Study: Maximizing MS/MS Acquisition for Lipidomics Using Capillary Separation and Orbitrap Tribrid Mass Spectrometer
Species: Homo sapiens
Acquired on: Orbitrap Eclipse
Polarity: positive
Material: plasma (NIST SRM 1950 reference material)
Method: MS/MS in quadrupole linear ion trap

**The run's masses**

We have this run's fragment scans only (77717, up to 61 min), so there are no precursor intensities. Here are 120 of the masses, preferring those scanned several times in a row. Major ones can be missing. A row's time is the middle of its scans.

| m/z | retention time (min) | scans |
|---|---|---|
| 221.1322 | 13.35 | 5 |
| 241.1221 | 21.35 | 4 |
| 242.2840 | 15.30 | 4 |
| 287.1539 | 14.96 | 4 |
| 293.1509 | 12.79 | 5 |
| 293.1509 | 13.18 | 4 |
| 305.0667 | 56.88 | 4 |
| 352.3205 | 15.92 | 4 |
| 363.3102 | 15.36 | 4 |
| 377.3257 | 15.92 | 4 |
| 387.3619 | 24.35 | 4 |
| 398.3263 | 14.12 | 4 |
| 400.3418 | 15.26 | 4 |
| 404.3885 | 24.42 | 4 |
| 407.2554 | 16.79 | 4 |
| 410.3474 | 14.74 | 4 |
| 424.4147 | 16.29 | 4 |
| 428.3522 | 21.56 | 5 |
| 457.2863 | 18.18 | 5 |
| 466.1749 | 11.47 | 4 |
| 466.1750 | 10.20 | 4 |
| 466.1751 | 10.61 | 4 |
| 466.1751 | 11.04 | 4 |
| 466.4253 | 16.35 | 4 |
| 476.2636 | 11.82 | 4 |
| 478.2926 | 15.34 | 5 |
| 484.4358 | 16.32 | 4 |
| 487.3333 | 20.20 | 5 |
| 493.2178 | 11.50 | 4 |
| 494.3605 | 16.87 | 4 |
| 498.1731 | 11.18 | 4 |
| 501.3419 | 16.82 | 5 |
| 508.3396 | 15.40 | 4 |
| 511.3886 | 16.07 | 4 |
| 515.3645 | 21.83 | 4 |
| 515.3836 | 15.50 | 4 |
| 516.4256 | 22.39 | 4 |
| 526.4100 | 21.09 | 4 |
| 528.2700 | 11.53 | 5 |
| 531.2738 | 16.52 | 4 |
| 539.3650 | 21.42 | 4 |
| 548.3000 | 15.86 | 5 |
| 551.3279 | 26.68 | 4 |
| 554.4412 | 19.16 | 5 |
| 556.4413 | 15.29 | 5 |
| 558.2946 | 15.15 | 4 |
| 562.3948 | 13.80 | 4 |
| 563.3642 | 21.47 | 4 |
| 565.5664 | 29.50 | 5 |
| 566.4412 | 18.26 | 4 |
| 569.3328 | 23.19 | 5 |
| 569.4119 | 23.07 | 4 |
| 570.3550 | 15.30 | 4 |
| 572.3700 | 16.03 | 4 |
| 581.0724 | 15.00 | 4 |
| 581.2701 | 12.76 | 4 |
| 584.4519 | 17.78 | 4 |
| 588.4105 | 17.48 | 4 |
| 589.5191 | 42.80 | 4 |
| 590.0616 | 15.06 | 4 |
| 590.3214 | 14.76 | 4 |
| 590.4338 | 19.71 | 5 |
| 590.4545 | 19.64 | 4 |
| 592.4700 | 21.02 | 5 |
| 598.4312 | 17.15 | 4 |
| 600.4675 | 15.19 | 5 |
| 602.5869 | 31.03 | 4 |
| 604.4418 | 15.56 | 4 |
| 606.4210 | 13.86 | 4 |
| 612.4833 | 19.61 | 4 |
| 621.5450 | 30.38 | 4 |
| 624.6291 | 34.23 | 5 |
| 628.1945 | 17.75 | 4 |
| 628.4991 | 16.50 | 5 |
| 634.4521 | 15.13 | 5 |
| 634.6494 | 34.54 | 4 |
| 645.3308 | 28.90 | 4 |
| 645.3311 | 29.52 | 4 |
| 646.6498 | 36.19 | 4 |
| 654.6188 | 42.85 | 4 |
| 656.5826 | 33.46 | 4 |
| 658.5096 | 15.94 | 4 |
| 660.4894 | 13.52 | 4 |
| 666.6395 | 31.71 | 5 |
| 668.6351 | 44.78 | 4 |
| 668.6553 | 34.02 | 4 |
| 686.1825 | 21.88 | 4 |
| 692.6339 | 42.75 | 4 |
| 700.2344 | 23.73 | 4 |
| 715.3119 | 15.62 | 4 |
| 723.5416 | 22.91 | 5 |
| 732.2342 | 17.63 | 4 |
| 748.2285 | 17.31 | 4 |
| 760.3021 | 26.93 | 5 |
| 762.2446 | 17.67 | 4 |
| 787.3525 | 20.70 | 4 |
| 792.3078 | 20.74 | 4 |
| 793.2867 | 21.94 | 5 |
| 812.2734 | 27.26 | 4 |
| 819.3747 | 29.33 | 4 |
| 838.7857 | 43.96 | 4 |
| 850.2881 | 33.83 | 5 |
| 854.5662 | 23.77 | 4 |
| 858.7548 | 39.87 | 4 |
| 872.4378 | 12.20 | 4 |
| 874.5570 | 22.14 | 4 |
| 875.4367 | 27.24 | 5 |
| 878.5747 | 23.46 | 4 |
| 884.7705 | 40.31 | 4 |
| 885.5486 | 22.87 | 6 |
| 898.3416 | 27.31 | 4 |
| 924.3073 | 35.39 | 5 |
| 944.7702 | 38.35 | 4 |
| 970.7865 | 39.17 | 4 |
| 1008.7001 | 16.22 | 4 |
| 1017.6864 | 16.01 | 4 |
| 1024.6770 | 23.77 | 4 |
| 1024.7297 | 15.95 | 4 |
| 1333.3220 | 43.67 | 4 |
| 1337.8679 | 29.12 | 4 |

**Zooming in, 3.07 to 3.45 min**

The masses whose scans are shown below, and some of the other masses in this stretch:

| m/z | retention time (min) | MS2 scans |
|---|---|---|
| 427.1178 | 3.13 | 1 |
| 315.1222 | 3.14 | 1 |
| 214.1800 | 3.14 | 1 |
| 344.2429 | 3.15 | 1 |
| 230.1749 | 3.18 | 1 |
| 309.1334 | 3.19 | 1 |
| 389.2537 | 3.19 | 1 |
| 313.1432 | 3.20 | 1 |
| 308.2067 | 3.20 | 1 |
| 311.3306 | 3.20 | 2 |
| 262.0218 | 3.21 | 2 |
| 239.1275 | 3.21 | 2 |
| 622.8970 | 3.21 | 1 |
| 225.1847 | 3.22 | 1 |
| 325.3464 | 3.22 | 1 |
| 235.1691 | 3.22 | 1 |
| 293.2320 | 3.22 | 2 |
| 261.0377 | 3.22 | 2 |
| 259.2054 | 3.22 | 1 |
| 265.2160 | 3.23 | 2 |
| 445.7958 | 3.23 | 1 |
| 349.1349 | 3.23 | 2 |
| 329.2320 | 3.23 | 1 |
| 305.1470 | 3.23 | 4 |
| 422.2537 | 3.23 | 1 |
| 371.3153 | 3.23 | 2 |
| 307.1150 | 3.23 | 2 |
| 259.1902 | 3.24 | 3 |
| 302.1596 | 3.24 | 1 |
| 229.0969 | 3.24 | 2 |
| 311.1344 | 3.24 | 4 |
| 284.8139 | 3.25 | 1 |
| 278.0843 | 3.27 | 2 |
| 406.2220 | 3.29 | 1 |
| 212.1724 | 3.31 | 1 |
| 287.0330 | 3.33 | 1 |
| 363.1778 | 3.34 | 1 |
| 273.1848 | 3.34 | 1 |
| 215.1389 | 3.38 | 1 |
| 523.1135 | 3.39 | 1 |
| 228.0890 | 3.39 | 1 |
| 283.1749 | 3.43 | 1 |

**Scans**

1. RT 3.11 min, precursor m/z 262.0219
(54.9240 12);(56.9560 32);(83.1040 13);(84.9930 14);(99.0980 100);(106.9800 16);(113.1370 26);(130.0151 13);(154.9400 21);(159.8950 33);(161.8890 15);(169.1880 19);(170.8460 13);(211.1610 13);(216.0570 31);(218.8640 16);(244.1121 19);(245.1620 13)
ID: Not annotated.

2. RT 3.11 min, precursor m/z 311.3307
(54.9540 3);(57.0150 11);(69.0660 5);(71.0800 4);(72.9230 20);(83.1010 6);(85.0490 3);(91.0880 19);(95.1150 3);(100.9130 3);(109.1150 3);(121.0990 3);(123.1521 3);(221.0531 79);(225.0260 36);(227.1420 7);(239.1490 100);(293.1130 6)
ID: Likely siloxane background ion. A better scan would help confirm this. Estimated probability 0.93.

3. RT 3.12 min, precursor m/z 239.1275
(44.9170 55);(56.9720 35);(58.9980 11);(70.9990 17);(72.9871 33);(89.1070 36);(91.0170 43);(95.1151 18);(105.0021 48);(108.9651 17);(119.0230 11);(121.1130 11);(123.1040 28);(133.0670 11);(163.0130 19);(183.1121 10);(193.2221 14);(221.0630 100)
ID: Unassigned.

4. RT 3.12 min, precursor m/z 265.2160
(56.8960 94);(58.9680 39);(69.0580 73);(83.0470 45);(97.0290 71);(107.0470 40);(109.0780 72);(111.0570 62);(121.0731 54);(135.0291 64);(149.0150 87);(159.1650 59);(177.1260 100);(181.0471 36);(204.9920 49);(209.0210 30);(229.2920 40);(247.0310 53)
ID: Tentative composition C17H29O2+. Some main peaks are unassigned, so the spectrum may be mixed.

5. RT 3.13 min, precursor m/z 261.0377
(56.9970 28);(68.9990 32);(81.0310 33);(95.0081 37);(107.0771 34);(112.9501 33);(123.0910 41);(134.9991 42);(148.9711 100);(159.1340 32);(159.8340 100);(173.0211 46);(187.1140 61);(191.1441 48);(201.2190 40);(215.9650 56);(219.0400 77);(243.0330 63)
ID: No confident match or formula.

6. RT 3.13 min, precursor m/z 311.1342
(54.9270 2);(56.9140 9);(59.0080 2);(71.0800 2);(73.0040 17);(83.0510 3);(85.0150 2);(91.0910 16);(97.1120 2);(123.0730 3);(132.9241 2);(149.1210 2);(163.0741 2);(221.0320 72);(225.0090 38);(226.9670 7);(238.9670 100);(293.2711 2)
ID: Likely siloxane background ion. A better scan would help confirm this. Estimated probability 0.93.

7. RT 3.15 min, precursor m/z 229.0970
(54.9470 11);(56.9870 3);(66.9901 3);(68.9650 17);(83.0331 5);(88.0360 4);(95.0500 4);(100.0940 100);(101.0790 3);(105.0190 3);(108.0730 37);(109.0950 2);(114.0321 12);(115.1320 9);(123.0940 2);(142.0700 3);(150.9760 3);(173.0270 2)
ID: Tentative composition C13H13N2O2+. A better scan would help confirm this. Some main peaks are unassigned, so the spectrum may be mixed.

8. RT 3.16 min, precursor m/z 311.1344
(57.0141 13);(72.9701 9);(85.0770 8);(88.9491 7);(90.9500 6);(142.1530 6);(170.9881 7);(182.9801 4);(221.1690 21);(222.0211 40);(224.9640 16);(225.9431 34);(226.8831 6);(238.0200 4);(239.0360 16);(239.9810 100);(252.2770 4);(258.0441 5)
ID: Likely siloxane background ion. A better scan would help confirm this. Estimated probability 0.93.

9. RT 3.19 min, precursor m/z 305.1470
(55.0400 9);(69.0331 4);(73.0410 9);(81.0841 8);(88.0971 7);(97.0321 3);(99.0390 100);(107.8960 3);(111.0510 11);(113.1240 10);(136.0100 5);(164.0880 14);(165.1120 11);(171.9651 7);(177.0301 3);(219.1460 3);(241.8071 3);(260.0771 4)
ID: Tentative composition C14H22N2NaO4+. This ion alone may not settle the call. Some main peaks are unassigned, so the spectrum may be mixed.

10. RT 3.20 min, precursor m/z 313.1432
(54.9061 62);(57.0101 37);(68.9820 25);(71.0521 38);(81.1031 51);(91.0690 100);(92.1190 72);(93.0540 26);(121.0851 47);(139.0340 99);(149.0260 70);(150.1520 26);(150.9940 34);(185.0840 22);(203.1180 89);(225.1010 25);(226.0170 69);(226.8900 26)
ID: Tentative composition C19H21O4+. The call may need more than this one scan. Some main peaks are unassigned, so the spectrum may be mixed.

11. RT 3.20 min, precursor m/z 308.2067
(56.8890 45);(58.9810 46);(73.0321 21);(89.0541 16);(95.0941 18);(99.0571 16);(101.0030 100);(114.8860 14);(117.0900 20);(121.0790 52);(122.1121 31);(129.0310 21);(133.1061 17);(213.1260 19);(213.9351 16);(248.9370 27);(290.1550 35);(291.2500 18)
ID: Unassigned.

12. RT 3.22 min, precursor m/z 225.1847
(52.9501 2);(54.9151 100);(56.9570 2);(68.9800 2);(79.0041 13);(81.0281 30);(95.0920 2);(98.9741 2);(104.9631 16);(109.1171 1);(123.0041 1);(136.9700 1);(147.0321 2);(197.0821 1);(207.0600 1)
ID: Ion formula C14H25O2+; adduct and structure open. A better scan would help confirm this. Some main peaks are unassigned, so the spectrum may be mixed.

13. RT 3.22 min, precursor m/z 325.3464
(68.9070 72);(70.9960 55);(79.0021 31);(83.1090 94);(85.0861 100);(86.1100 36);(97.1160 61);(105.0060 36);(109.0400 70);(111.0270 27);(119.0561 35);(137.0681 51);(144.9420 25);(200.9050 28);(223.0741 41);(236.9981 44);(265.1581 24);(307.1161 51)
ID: No annotation.

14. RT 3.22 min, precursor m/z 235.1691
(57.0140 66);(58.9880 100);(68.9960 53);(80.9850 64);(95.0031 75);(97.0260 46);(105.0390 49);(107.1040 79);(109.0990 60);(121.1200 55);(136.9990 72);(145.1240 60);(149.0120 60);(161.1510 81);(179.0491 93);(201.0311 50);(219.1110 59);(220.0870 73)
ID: Tentative composition C15H23O2+. Some main peaks are unassigned, so the spectrum may be mixed.

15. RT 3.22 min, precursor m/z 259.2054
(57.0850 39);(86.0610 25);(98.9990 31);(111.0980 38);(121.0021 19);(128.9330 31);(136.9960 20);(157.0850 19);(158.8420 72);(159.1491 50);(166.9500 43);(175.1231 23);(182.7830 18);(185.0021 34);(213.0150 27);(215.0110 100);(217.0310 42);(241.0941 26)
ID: No annotation.

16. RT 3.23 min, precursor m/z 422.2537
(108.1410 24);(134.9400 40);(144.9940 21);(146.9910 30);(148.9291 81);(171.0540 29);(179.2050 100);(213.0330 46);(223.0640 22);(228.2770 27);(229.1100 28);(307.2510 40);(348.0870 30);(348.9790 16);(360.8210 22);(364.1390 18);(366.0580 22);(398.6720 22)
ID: Tentative composition C23H36NO6+.

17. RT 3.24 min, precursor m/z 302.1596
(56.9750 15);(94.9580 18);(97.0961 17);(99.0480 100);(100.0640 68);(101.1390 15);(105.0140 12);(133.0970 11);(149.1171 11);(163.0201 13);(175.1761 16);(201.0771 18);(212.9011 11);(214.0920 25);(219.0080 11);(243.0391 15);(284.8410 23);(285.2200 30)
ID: Ion formula C14H24NO6+; adduct and structure open. A better scan would help confirm this. Some main peaks are unassigned, so the spectrum may be mixed.

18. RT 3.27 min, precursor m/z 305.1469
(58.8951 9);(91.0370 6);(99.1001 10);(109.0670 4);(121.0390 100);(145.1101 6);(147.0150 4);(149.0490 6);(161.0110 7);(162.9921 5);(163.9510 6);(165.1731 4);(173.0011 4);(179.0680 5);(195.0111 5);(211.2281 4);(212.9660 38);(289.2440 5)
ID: Tentative composition C14H22N2NaO4+. This ion alone may not settle the call. Estimated probability 0.70.
Peak assignments: 121.0390 C6H5N2O+; 179.0680 C8H12NaO3+

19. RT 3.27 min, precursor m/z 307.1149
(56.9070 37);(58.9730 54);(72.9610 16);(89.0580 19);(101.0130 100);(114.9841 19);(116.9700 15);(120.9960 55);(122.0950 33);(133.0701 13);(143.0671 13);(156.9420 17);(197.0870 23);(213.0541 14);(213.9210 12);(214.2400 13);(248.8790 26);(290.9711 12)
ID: Tentative composition C14H20NaO6+. This ion alone may not settle the call. Some main peaks are unassigned, so the spectrum may be mixed.

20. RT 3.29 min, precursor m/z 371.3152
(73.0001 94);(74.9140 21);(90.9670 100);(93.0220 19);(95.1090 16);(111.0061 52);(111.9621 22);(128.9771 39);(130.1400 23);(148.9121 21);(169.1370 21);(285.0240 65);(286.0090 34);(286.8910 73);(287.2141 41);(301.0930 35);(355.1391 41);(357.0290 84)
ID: Tentative composition C22H43O4+. A better scan would help confirm this. Some main peaks are unassigned, so the spectrum may be mixed.

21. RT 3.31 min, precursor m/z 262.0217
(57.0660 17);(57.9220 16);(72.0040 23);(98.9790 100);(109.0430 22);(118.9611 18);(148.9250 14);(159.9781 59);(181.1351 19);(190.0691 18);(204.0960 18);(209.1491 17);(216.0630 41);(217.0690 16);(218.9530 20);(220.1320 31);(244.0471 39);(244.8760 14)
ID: No confident match or formula.

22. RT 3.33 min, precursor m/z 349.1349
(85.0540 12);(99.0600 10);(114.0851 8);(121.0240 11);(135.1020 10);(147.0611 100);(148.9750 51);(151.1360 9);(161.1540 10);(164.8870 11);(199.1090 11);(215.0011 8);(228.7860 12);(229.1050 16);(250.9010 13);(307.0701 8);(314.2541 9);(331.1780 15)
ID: Tentative composition C22H22O2P+. A better scan would help confirm this. Some main peaks are unassigned, so the spectrum may be mixed.

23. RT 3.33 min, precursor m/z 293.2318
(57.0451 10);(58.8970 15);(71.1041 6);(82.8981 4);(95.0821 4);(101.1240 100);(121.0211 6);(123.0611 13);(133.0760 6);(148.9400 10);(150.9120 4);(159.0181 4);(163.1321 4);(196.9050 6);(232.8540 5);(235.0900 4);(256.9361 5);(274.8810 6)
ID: Unknown.

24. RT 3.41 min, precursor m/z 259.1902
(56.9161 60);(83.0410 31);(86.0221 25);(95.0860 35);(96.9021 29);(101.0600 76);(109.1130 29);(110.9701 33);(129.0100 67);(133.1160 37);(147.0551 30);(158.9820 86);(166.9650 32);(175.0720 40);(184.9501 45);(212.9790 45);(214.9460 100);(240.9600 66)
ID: Tentative composition C14H27O4+. Some main peaks are unassigned, so the spectrum may be mixed.

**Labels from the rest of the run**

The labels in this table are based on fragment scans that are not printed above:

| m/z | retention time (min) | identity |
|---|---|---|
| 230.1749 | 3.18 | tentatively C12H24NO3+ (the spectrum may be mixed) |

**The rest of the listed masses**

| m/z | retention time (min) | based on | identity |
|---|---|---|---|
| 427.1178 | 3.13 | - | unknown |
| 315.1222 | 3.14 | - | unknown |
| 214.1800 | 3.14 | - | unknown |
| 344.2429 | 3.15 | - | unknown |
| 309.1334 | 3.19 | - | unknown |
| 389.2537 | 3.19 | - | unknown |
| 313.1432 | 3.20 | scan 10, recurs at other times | tentatively C19H21O4+ (the spectrum may be mixed) (perhaps background, or a peak's tail) |
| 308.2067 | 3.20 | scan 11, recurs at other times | unknown (perhaps background, or a peak's tail) |
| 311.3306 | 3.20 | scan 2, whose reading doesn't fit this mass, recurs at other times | unknown (perhaps background, or a peak's tail) |
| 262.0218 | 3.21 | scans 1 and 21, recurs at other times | unknown (perhaps background, or a peak's tail) |
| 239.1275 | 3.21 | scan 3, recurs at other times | unknown (perhaps background, or a peak's tail) |
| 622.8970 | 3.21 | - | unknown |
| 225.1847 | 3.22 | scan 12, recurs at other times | probably C14H25O2+ (the spectrum may be mixed) (perhaps background, or a peak's tail) |
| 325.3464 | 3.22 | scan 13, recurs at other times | unknown (perhaps background, or a peak's tail) |
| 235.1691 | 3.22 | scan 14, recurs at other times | tentatively C15H23O2+ (the spectrum may be mixed) (perhaps background, or a peak's tail) |
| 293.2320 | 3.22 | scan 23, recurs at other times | unknown (perhaps background, or a peak's tail) |
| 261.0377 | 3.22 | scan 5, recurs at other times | unknown (perhaps background, or a peak's tail) |
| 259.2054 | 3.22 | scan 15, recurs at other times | unknown (perhaps background, or a peak's tail) |
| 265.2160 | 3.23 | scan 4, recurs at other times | tentatively C17H29O2+ (the spectrum may be mixed) (perhaps background, or a peak's tail) |
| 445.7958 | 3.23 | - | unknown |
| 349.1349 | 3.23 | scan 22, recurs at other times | tentatively C22H22O2P+ (the spectrum may be mixed) (perhaps background, or a peak's tail) |
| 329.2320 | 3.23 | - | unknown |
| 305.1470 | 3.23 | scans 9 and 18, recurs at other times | tentatively C14H22N2NaO4+ (the spectrum may be mixed) (perhaps background, or a peak's tail) |
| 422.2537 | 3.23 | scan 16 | tentatively C23H36NO6+ |
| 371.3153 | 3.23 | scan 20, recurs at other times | tentatively C22H43O4+ (the spectrum may be mixed) (perhaps background, or a peak's tail) |
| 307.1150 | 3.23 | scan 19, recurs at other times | tentatively C14H20NaO6+ (the spectrum may be mixed) (perhaps background, or a peak's tail) |
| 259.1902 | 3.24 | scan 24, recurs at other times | tentatively C14H27O4+ (the spectrum may be mixed) (perhaps background, or a peak's tail) |
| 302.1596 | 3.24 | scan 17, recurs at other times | probably C14H24NO6+ (the spectrum may be mixed) (perhaps background, or a peak's tail) |
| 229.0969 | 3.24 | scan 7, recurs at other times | tentatively C13H13N2O2+ (the spectrum may be mixed) (perhaps background, or a peak's tail) |
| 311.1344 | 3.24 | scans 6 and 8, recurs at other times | probably a siloxane background ion (perhaps background, or a peak's tail) |
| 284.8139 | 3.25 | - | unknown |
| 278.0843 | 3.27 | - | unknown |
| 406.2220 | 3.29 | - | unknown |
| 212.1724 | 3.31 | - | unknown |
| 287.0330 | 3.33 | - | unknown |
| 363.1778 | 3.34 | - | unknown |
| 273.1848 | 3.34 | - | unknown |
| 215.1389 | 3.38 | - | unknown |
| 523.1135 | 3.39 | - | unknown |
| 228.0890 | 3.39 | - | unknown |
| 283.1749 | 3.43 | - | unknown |